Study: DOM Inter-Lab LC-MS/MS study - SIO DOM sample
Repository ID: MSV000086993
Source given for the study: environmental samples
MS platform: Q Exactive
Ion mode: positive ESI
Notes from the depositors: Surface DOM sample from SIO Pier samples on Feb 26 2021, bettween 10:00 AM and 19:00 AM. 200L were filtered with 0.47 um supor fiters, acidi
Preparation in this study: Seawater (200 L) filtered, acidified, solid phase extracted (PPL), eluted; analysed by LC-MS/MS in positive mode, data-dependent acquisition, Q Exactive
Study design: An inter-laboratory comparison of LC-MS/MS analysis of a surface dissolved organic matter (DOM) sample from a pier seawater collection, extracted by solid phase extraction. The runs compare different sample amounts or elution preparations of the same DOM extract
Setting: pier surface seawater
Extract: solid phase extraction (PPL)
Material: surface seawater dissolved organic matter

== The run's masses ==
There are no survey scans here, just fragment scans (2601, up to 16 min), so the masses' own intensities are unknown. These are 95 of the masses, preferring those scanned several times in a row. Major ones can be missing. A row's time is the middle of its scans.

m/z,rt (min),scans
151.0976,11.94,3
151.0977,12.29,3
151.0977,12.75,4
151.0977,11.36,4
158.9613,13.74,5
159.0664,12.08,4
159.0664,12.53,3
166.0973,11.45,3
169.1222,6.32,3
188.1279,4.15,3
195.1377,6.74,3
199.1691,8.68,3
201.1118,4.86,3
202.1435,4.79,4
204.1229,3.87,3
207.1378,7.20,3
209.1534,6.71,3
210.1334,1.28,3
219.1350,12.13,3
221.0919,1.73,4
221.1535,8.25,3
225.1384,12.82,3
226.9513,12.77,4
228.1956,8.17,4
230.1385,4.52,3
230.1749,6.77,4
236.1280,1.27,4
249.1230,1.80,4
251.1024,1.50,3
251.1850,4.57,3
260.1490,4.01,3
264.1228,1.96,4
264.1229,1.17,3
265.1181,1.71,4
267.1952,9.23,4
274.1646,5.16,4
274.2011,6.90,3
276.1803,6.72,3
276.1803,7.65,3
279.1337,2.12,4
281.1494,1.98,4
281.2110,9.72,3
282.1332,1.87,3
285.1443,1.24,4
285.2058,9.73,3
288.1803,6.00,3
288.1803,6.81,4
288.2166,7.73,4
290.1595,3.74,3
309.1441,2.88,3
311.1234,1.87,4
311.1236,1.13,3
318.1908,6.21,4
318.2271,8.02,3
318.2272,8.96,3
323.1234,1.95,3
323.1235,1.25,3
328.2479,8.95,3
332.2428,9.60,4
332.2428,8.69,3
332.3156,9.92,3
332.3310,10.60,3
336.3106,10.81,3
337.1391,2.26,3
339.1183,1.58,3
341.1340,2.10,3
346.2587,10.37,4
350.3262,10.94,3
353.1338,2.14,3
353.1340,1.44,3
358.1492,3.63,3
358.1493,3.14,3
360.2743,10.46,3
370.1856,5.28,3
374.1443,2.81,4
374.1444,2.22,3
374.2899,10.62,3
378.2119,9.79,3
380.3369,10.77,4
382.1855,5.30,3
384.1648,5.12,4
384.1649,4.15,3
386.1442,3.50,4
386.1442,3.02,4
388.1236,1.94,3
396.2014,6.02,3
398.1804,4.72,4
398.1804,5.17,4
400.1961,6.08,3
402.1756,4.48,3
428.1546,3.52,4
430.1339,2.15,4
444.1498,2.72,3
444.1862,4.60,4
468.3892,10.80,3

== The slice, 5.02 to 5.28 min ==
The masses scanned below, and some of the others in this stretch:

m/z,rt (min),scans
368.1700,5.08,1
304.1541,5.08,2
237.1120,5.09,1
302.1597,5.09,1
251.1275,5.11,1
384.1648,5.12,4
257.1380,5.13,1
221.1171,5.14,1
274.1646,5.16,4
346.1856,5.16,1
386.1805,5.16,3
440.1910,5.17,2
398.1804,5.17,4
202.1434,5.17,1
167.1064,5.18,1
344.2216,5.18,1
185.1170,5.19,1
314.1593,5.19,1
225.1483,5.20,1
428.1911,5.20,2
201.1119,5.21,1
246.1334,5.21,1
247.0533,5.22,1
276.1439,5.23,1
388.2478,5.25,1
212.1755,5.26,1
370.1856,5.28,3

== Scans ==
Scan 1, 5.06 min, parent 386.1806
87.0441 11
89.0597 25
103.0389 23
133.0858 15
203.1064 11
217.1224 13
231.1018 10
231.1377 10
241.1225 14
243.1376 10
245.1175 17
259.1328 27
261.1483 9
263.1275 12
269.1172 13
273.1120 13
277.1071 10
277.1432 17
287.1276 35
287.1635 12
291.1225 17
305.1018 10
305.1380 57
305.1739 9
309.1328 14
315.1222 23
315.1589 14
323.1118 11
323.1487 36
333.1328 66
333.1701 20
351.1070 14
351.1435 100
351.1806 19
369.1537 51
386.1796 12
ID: C18H28NO8+; most likely C18H24O8 as [M+NH4]+. No structure assigned. Estimated probability 1.00.
Peak assignments: 87.0441 C4H7O2+ | 89.0597 C4H9O2+ | 103.0389 C4H7O3+ | 133.0858 C6H13O3+ | 203.1064 C13H15O2+ | 217.1224 C14H17O2+ | 231.1377 C15H19O2+ | 241.1225 C16H17O2+ | 243.1376 C16H19O2+ | 245.1175 C15H17O3+ | 259.1328 C16H19O3+ | 261.1483 C16H21O3+ | 263.1275 C15H19O4+ | 269.1172 C17H17O3+ | 273.1120 C16H17O4+ | 277.1071 C15H17O5+ | 277.1432 C16H21O4+ | 287.1276 C17H19O4+ | 291.1225 C16H19O5+ | 305.1018 C16H17O6+ | 305.1380 C17H21O5+ | 309.1328 C16H21O6+ loss of C2H7NO2 | 315.1222 C18H19O5+ | 323.1118 C16H19O7+ | 323.1487 C17H23O6+ loss of CH5NO2 | 333.1328 C18H21O6+ loss of 2 H2O + NH3 | 351.1435 C18H23O7+ loss of H2O + NH3 | 369.1537 C18H25O8+ loss of NH3 | 386.1796 precursor

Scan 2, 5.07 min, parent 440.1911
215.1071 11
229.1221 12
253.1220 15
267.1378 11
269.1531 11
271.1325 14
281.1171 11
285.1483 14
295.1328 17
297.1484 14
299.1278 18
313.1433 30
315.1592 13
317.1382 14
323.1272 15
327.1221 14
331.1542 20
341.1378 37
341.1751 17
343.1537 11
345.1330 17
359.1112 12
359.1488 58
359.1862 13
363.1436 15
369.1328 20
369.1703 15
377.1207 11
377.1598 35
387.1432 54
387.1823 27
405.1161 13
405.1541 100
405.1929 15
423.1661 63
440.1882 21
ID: Composition C21H30NO9+; not identified further. Estimated probability 1.00.
Peak assignments: 215.1071 C14H15O2+ | 229.1221 C15H17O2+ | 267.1378 C18H19O2+ | 269.1531 C18H21O2+ | 271.1325 C17H19O3+ | 281.1171 C18H17O3+ | 285.1483 C18H21O3+ | 295.1328 C19H19O3+ | 297.1484 C19H21O3+ | 299.1278 C18H19O4+ | 313.1433 C19H21O4+ | 315.1592 C19H23O4+ | 317.1382 C18H21O5+ | 323.1272 C20H19O4+ | 327.1221 C19H19O5+ | 331.1542 C19H23O5+ | 341.1378 C20H21O5+ | 343.1537 C20H23O5+ | 345.1330 C19H21O6+ | 359.1488 C20H23O6+ | 363.1436 C19H23O7+ loss of C2H7NO2 | 369.1328 C21H21O6+ | 377.1598 C20H25O7+ loss of CH5NO2 | 387.1432 C21H23O7+ loss of 2 H2O + NH3 | 405.1541 C21H25O8+ loss of H2O + NH3 | 423.1661 C21H27O9+ loss of NH3 | 440.1882 precursor

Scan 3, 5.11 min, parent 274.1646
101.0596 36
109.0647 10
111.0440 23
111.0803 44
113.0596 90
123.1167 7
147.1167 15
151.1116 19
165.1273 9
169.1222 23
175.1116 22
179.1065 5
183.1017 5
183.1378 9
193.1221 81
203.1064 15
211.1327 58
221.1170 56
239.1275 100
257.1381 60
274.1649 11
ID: C13H24NO5+; most likely C13H20O5 as [M+NH4]+. No structure assigned. Estimated probability 0.99.
Peak assignments: 101.0596 C5H9O2+ | 109.0647 C7H9O+ | 111.0440 C6H7O2+ | 111.0803 C7H11O+ | 113.0596 C6H9O2+ | 123.1167 C9H15+ | 147.1167 C11H15+ | 151.1116 C10H15O+ | 165.1273 C11H17O+ | 169.1222 C10H17O2+ | 175.1116 C12H15O+ | 179.1065 C11H15O2+ | 183.1017 C10H15O3+ loss of C3H9NO2 | 183.1378 C11H19O2+ loss of C2H5NO3 | 193.1221 C12H17O2+ | 203.1064 C13H15O2+ | 211.1327 C12H19O3+ loss of CH5NO2 | 221.1170 C13H17O3+ loss of 2 H2O + NH3 | 239.1275 C13H19O4+ loss of H2O + NH3 | 257.1381 C13H21O5+ loss of NH3 | 274.1649 precursor
Chance of each structure for C13H20O5 [M+NH4]+: 0.37 CC1CC(C)(C2OC(=O)C(C)C(O)C2C)OC1=O | 0.08 CC(=O)C1(C)CC2(O)CC(C)(C(C)=O)OC2(C)O1 | 0.55 something else

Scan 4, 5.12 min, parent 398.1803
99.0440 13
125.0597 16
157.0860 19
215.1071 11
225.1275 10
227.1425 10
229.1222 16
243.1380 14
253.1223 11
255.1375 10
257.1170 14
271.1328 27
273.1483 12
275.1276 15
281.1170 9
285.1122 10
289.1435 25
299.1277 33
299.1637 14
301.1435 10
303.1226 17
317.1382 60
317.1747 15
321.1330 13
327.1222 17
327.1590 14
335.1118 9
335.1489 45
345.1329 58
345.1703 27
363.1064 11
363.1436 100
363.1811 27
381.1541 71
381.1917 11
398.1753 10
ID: C19H28NO8+; most likely C19H24O8 as [M+NH4]+. No structure assigned. Estimated probability 0.99.
Peak assignments: 99.0440 C5H7O2+ | 125.0597 C7H9O2+ | 157.0860 C8H13O3+ | 215.1071 C14H15O2+ | 225.1275 C16H17O+ | 227.1425 C16H19O+ | 229.1222 C15H17O2+ | 243.1380 C16H19O2+ | 253.1223 C17H17O2+ | 255.1375 C17H19O2+ | 257.1170 C16H17O3+ | 271.1328 C17H19O3+ | 273.1483 C17H21O3+ | 275.1276 C16H19O4+ | 281.1170 C18H17O3+ | 285.1122 C17H17O4+ | 289.1435 C17H21O4+ | 299.1277 C18H19O4+ | 301.1435 C18H21O4+ | 303.1226 C17H19O5+ | 317.1382 C18H21O5+ | 321.1330 C17H21O6+ loss of C2H7NO2 | 327.1222 C19H19O5+ | 335.1118 C17H19O7+ | 335.1489 C18H23O6+ loss of CH5NO2 | 345.1329 C19H21O6+ loss of 2 H2O + NH3 | 363.1436 C19H23O7+ loss of H2O + NH3 | 381.1541 C19H25O8+ loss of NH3

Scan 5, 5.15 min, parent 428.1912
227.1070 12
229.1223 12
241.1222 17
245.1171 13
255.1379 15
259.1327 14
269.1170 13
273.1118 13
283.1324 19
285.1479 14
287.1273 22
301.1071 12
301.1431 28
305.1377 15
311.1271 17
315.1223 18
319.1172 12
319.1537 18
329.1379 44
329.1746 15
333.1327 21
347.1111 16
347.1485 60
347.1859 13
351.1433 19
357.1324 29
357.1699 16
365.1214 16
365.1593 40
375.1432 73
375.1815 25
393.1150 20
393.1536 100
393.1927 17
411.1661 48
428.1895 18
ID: C20H30NO9+; most likely C20H26O9 as [M+NH4]+. No structure assigned. Estimated probability 0.98.
Peak assignments: 227.1070 C15H15O2+ | 229.1223 C15H17O2+ | 245.1171 C15H17O3+ | 255.1379 C17H19O2+ | 259.1327 C16H19O3+ | 269.1170 C17H17O3+ | 283.1324 C18H19O3+ | 285.1479 C18H21O3+ | 287.1273 C17H19O4+ | 301.1071 C17H17O5+ | 301.1431 C18H21O4+ | 305.1377 C17H21O5+ | 311.1271 C19H19O4+ | 315.1223 C18H19O5+ | 319.1172 C17H19O6+ | 319.1537 C18H23O5+ | 329.1379 C19H21O5+ | 333.1327 C18H21O6+ | 347.1485 C19H23O6+ | 351.1433 C18H23O7+ loss of C2H7NO2 | 357.1324 C20H21O6+ | 365.1593 C19H25O7+ loss of CH5NO2 | 375.1432 C20H23O7+ loss of 2 H2O + NH3 | 393.1536 C20H25O8+ loss of H2O + NH3 | 411.1661 C20H27O9+ loss of NH3 | 428.1895 precursor

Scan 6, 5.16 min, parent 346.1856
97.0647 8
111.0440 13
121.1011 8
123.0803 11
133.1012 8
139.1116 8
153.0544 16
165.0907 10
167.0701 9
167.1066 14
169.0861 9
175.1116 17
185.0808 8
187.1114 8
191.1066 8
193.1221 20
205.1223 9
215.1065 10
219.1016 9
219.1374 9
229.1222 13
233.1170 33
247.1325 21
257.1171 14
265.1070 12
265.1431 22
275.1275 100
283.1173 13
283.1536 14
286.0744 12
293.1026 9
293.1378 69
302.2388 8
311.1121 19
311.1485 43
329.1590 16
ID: C16H28NO7+; most likely C16H24O7 as [M+NH4]+. No structure assigned. Estimated probability 0.99.
Peak assignments: 97.0647 C6H9O+ | 111.0440 C6H7O2+ | 133.1012 C10H13+ | 139.1116 C9H15O+ | 153.0544 C8H9O3+ | 165.0907 C10H13O2+ | 167.0701 C9H11O3+ | 167.1066 C10H15O2+ | 169.0861 C9H13O3+ | 175.1116 C12H15O+ | 185.0808 C9H13O4+ | 187.1114 C13H15O+ | 193.1221 C12H17O2+ | 205.1223 C13H17O2+ | 215.1065 C14H15O2+ | 219.1016 C13H15O3+ | 219.1374 C14H19O2+ | 229.1222 C15H17O2+ | 233.1170 C14H17O3+ | 247.1325 C15H19O3+ | 257.1171 C16H17O3+ | 265.1070 C14H17O5+ | 265.1431 C15H21O4+ | 275.1275 C16H19O4+ | 283.1173 C14H19O6+ | 283.1536 C15H23O5+ loss of CH5NO2 | 293.1378 C16H21O5+ loss of 2 H2O + NH3 | 311.1485 C16H23O6+ loss of H2O + NH3 | 329.1590 C16H25O7+ loss of NH3

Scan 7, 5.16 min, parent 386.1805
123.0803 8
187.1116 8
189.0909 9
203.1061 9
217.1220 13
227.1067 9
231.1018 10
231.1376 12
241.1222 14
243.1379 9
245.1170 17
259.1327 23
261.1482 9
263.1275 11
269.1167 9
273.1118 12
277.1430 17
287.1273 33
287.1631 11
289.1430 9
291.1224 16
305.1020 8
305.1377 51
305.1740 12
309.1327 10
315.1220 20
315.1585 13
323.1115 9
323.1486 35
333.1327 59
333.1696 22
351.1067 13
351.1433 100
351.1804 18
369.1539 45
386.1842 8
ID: C18H28NO8+; most likely C18H24O8 as [M+NH4]+. No structure assigned. Estimated probability 0.99.
Peak assignments: 187.1116 C13H15O+ | 189.0909 C12H13O2+ | 203.1061 C13H15O2+ | 217.1220 C14H17O2+ | 227.1067 C15H15O2+ | 231.1376 C15H19O2+ | 241.1222 C16H17O2+ | 243.1379 C16H19O2+ | 245.1170 C15H17O3+ | 259.1327 C16H19O3+ | 261.1482 C16H21O3+ | 263.1275 C15H19O4+ | 269.1167 C17H17O3+ | 273.1118 C16H17O4+ | 277.1430 C16H21O4+ | 287.1273 C17H19O4+ | 289.1430 C17H21O4+ | 291.1224 C16H19O5+ | 305.1020 C16H17O6+ | 305.1377 C17H21O5+ | 309.1327 C16H21O6+ loss of C2H7NO2 | 315.1220 C18H19O5+ | 323.1115 C16H19O7+ | 323.1486 C17H23O6+ loss of CH5NO2 | 333.1327 C18H21O6+ loss of 2 H2O + NH3 | 351.1433 C18H23O7+ loss of H2O + NH3 | 369.1539 C18H25O8+ loss of NH3 | 386.1842 precursor

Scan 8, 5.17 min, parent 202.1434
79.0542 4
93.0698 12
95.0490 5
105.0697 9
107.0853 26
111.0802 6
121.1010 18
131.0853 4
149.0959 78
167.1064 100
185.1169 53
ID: C10H20NO3+; most likely C10H16O3 as [M+NH4]+. No structure assigned. Estimated probability 0.98. Likely class: Lactones.
Peak assignments: 79.0542 C6H7+ | 93.0698 C7H9+ | 95.0490 C6H7O+ | 105.0697 C8H9+ | 107.0853 C8H11+ | 111.0802 C7H11O+ loss of C3H9NO2 | 131.0853 C10H11+ | 149.0959 C10H13O+ loss of 2 H2O + NH3 | 167.1064 C10H15O2+ loss of H2O + NH3 | 185.1169 C10H17O3+ loss of NH3
Chance of each structure for C10H16O3 [M+NH4]+: 0.17 CC(=O)CCCCC1CCC(=O)O1 (in silico) | 0.03 CC(=O)CCC1CC(=O)OC1(C)C | 0.03 6,6-dimethyl-5-(2-oxopropyl)oxan-2-one, CC(=O)CC1CCC(=O)OC1(C)C | 0.77 something else

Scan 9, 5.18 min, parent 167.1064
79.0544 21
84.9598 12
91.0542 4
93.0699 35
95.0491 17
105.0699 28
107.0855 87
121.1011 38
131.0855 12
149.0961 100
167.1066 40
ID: Comes out with scan 8, and the two masses fit one molecule, C10H16O3, as [M+NH4]+ there and [M+H-H2O]+ here. That would make the ion C10H15O2+.
Peak assignments: 79.0544 C6H7+ loss of C4H8O2 | 91.0542 C7H7+ loss of C3H8O2 | 93.0699 C7H9+ loss of C3H6O2 | 95.0491 C6H7O+ loss of C4H8O | 105.0699 C8H9+ loss of C2H6O2 | 107.0855 C8H11+ loss of C2H4O2 | 131.0855 C10H11+ loss of 2 H2O | 149.0961 C10H13O+ loss of H2O | 167.1066 precursor

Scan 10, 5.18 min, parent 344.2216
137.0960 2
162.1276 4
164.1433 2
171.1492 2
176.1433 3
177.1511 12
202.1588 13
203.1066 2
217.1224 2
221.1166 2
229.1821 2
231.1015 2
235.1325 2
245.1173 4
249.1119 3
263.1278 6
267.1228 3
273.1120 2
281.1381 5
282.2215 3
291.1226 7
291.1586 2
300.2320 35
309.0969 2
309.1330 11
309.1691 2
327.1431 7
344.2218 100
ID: Composition C21H30NO3+; not identified further. Estimated probability 0.94.
Peak assignments: 137.0960 C9H13O+ | 162.1276 C11H16N+ | 164.1433 C11H18N+ | 176.1433 C12H18N+ | 177.1511 C12H19N+• | 202.1588 C14H20N+ | 203.1066 C13H15O2+ | 217.1224 C14H17O2+ | 221.1166 C13H17O3+ | 231.1015 C14H15O3+ | 235.1325 C14H19O3+ | 245.1173 C15H17O3+ loss of C6H13N | 282.2215 C20H28N+ loss of CH2O3 | 300.2320 C20H30NO+ loss of CO2 | 344.2218 precursor

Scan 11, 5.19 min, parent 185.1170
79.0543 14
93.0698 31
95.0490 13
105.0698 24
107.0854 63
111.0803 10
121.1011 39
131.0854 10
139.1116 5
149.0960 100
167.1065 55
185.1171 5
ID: Comes out with scan 8, and together they fit one molecule, C10H16O3, as [M+NH4]+ there and [M+H]+ here. That would make the ion C10H17O3+.
Peak assignments: 79.0543 C6H7+ | 93.0698 C7H9+ loss of C3H8O3 | 95.0490 C6H7O+ loss of C4H10O2 | 105.0698 C8H9+ | 107.0854 C8H11+ loss of C2H6O3 | 111.0803 C7H11O+ loss of C3H6O2 | 131.0854 C10H11+ loss of 3 H2O | 139.1116 C9H15O+ loss of CH2O2 | 149.0960 C10H13O+ loss of 2 H2O | 167.1065 C10H15O2+ loss of H2O | 185.1171 precursor

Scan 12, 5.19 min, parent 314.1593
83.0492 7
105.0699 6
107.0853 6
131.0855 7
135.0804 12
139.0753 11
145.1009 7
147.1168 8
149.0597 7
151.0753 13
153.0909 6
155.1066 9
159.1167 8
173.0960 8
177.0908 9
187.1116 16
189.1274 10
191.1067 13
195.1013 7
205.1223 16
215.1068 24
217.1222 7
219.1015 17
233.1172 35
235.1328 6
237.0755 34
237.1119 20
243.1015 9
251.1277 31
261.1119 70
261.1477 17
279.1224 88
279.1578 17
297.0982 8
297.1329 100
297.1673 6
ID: C15H24NO6+; most likely C15H20O6 as [M+NH4]+. No structure assigned. Estimated probability 0.99.
Peak assignments: 83.0492 C5H7O+ | 105.0699 C8H9+ | 107.0853 C8H11+ | 131.0855 C10H11+ | 135.0804 C9H11O+ | 139.0753 C8H11O2+ | 145.1009 C11H13+ | 147.1168 C11H15+ | 149.0597 C9H9O2+ | 151.0753 C9H11O2+ | 153.0909 C9H13O2+ | 155.1066 C9H15O2+ | 159.1167 C12H15+ | 173.0960 C12H13O+ | 177.0908 C11H13O2+ | 187.1116 C13H15O+ | 189.1274 C13H17O+ | 191.1067 C12H15O2+ | 195.1013 C11H15O3+ | 205.1223 C13H17O2+ | 215.1068 C14H15O2+ | 217.1222 C14H17O2+ | 219.1015 C13H15O3+ | 233.1172 C14H17O3+ | 235.1328 C14H19O3+ loss of CH5NO3 | 237.0755 C12H13O5+ | 237.1119 C13H17O4+ loss of C2H7NO2 | 243.1015 C15H15O3+ | 251.1277 C14H19O4+ loss of CH5NO2 | 261.1119 C15H17O4+ loss of 2 H2O + NH3 | 279.1224 C15H19O5+ loss of H2O + NH3 | 297.1329 C15H21O6+ loss of NH3

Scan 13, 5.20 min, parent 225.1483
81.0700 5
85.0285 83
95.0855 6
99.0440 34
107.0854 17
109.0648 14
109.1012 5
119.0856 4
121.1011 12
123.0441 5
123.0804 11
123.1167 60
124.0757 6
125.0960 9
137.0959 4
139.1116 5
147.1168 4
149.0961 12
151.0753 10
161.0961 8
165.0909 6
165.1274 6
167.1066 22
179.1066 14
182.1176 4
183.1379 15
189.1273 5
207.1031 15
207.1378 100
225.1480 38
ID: Composition C13H21O3+; not identified further. Estimated probability 1.00.
Peak assignments: 81.0700 C6H9+ | 85.0285 C4H5O2+ | 95.0855 C7H11+ | 99.0440 C5H7O2+ | 107.0854 C8H11+ | 109.0648 C7H9O+ | 109.1012 C8H13+ | 119.0856 C9H11+ | 123.0441 C7H7O2+ | 123.1167 C9H15+ | 125.0960 C8H13O+ | 137.0959 C9H13O+ loss of C4H8O2 | 139.1116 C9H15O+ loss of C4H6O2 | 147.1168 C11H15+ loss of C2H6O3 | 149.0961 C10H13O+ loss of C3H8O2 | 151.0753 C9H11O2+ loss of C4H10O | 161.0961 C11H13O+ | 165.0909 C10H13O2+ loss of C3H8O | 165.1274 C11H17O+ loss of C2H4O2 | 167.1066 C10H15O2+ loss of C3H6O | 179.1066 C11H15O2+ loss of C2H6O | 183.1379 C11H19O2+ loss of C2H2O | 189.1273 C13H17O+ loss of 2 H2O | 207.1378 C13H19O2+ loss of H2O | 225.1480 precursor

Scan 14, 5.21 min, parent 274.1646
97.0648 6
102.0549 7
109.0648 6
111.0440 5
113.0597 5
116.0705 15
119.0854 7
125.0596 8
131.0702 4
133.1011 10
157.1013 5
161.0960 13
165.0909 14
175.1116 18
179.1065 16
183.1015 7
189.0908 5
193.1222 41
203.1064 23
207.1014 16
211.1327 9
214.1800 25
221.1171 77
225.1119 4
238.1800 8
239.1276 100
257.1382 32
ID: Composition C13H24NO5+; not identified further. Estimated probability 1.00.
Peak assignments: 97.0648 C6H9O+ | 109.0648 C7H9O+ | 111.0440 C6H7O2+ | 113.0597 C6H9O2+ | 119.0854 C9H11+ | 125.0596 C7H9O2+ | 131.0702 C6H11O3+ | 133.1011 C10H13+ | 157.1013 C12H13+ | 161.0960 C11H13O+ | 165.0909 C10H13O2+ | 175.1116 C12H15O+ | 179.1065 C11H15O2+ | 183.1015 C10H15O3+ loss of C3H9NO2 | 189.0908 C12H13O2+ | 193.1222 C12H17O2+ | 203.1064 C13H15O2+ | 207.1014 C12H15O3+ | 211.1327 C12H19O3+ loss of CH5NO2 | 221.1171 C13H17O3+ loss of 2 H2O + NH3 | 225.1119 C12H17O4+ | 239.1276 C13H19O4+ loss of H2O + NH3 | 257.1382 C13H21O5+ loss of NH3

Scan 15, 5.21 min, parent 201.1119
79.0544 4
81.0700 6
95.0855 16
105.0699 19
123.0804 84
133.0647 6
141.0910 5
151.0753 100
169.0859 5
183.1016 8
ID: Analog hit: Cantharidin | CC12C(=O)OC(=O)C1(C)C1CCC2O1 | [M+H]+ | delta +4.0313 | +H4. (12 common, 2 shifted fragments) That gives C10H16O4 ([M+H]+). The link is tentative.
Peak assignments: 79.0544 C6H7+ | 81.0700 C6H9+ | 95.0855 C7H11+ | 105.0699 C8H9+ | 133.0647 C9H9O+ | 141.0910 C8H13O2+ loss of C2H4O2 | 151.0753 C9H11O2+ | 169.0859 C9H13O3+ loss of CH4O | 183.1016 C10H15O3+ loss of H2O

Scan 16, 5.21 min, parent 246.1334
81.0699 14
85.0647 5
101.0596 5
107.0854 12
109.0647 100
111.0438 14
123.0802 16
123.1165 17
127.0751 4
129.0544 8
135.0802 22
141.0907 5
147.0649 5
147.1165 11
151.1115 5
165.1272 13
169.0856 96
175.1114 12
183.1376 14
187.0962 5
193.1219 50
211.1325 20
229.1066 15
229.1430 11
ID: C11H20NO5+; most likely C11H16O5 as [M+NH4]+. No structure assigned. Estimated probability 0.98.
Peak assignments: 81.0699 C6H9+ | 85.0647 C5H9O+ | 101.0596 C5H9O2+ | 107.0854 C8H11+ | 109.0647 C7H9O+ | 111.0438 C6H7O2+ | 123.1165 C9H15+ | 127.0751 C7H11O2+ | 129.0544 C6H9O3+ | 135.0802 C9H11O+ | 141.0907 C8H13O2+ | 147.0649 C6H11O4+ loss of C5H9NO | 151.1115 C10H15O+ loss of CH5NO4 | 169.0856 C9H13O3+ loss of C2H7NO2 | 187.0962 C9H15O4+ loss of C2H5NO | 229.1066 C11H17O5+ loss of NH3

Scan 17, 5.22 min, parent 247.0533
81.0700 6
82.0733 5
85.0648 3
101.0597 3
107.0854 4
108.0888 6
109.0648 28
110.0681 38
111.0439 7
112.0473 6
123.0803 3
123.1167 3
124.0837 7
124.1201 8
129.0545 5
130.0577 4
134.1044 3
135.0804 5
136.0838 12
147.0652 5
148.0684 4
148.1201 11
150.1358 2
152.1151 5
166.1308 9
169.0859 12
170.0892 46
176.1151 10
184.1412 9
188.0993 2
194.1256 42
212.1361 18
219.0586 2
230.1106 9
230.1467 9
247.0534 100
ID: Fragments with one fitting formula: 135.0804 C9H11O+, 109.0648 C7H9O+, 81.0700 C6H9+. No confident formula. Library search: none.

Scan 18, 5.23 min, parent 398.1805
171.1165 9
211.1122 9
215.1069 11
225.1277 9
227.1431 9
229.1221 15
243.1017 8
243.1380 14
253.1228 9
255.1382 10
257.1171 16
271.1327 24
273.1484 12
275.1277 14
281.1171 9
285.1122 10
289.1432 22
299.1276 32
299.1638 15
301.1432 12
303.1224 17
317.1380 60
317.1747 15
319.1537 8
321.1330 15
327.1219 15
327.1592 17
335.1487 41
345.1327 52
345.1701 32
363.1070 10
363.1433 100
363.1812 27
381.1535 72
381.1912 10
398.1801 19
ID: C19H28NO8+; most likely C19H24O8 as [M+NH4]+. No structure assigned. Estimated probability 0.99.
Peak assignments: 171.1165 C13H15+ | 211.1122 C15H15O+ | 215.1069 C14H15O2+ | 225.1277 C16H17O+ | 227.1431 C16H19O+ | 229.1221 C15H17O2+ | 243.1380 C16H19O2+ | 253.1228 C17H17O2+ | 255.1382 C17H19O2+ | 257.1171 C16H17O3+ | 271.1327 C17H19O3+ | 273.1484 C17H21O3+ | 275.1277 C16H19O4+ | 281.1171 C18H17O3+ | 285.1122 C17H17O4+ | 289.1432 C17H21O4+ | 299.1276 C18H19O4+ | 301.1432 C18H21O4+ | 303.1224 C17H19O5+ | 317.1380 C18H21O5+ | 319.1537 C18H23O5+ loss of CH5NO3 | 321.1330 C17H21O6+ loss of C2H7NO2 | 327.1219 C19H19O5+ | 335.1487 C18H23O6+ loss of CH5NO2 | 345.1327 C19H21O6+ loss of 2 H2O + NH3 | 363.1433 C19H23O7+ loss of H2O + NH3 | 381.1535 C19H25O8+ loss of NH3 | 398.1801 precursor

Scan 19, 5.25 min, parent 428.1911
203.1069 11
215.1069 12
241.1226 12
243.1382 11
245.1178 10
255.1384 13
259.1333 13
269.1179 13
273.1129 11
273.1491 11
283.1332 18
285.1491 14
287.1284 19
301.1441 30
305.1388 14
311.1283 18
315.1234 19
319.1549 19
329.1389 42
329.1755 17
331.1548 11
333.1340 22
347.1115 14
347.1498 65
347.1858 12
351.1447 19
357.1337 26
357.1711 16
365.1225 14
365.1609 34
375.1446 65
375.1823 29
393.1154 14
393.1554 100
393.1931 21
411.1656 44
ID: C20H30NO9+; most likely C20H26O9 as [M+NH4]+. No structure assigned. Estimated probability 0.97.
Peak assignments: 203.1069 C13H15O2+ | 215.1069 C14H15O2+ | 243.1382 C16H19O2+ | 245.1178 C15H17O3+ | 255.1384 C17H19O2+ | 259.1333 C16H19O3+ | 269.1179 C17H17O3+ | 273.1491 C17H21O3+ | 283.1332 C18H19O3+ | 285.1491 C18H21O3+ | 287.1284 C17H19O4+ | 301.1441 C18H21O4+ | 305.1388 C17H21O5+ | 311.1283 C19H19O4+ | 315.1234 C18H19O5+ | 319.1549 C18H23O5+ | 329.1389 C19H21O5+ | 331.1548 C19H23O5+ | 333.1340 C18H21O6+ | 347.1115 C18H19O7+ | 347.1498 C19H23O6+ | 351.1447 C18H23O7+ loss of C2H7NO2 | 357.1337 C20H21O6+ | 365.1225 C18H21O8+ | 375.1446 C20H23O7+ loss of 2 H2O + NH3 | 393.1554 C20H25O8+ loss of H2O + NH3 | 411.1656 C20H27O9+ loss of NH3

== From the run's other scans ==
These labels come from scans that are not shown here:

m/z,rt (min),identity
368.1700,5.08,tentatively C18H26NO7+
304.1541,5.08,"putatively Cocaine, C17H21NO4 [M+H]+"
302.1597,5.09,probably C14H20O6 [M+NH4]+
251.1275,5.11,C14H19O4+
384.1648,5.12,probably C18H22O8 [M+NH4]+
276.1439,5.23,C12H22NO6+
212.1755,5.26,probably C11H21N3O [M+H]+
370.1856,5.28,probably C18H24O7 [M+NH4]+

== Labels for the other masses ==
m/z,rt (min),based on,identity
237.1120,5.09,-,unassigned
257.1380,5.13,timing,probably [M+H]+ of the molecule that gives 274.1646 (C13H20O5)
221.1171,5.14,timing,probably [M+H-2H2O]+ of the molecule that gives 274.1646 (C13H20O5)
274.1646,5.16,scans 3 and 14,probably C13H20O5 [M+NH4]+
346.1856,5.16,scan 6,probably C16H24O7 [M+NH4]+
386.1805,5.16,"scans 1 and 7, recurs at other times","probably C18H24O8 [M+NH4]+ (perhaps background, or a peak's tail)"
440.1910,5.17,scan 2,C21H30NO9+
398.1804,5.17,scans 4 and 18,probably C19H24O8 [M+NH4]+
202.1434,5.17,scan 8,probably C10H16O3 [M+NH4]+
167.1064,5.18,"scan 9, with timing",probably [M+H-H2O]+ of the molecule that gives 202.1434 (C10H16O3)
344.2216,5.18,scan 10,C21H30NO3+
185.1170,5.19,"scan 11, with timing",probably [M+H]+ of the molecule that gives 202.1434 (C10H16O3)
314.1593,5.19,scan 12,probably C15H20O6 [M+NH4]+
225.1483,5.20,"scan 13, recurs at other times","C13H21O3+ (perhaps background, or a peak's tail)"
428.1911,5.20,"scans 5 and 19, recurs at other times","probably C20H26O9 [M+NH4]+ (perhaps background, or a peak's tail)"
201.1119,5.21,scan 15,probably C10H16O4 [M+H]+
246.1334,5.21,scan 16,probably C11H16O5 [M+NH4]+
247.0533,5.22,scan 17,unassigned
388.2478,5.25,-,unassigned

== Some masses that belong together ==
- At 5.16 min, 3 masses probably come from one molecule, C13H20O5: 274.1646 [M+NH4]+, 257.1380 [M+H]+ and 221.1171 [M+H-2H2O]+.
- At 5.17 min, 3 masses probably come from one molecule, C10H16O3: 202.1434 [M+NH4]+, 185.1170 [M+H]+ and 167.1064 [M+H-H2O]+.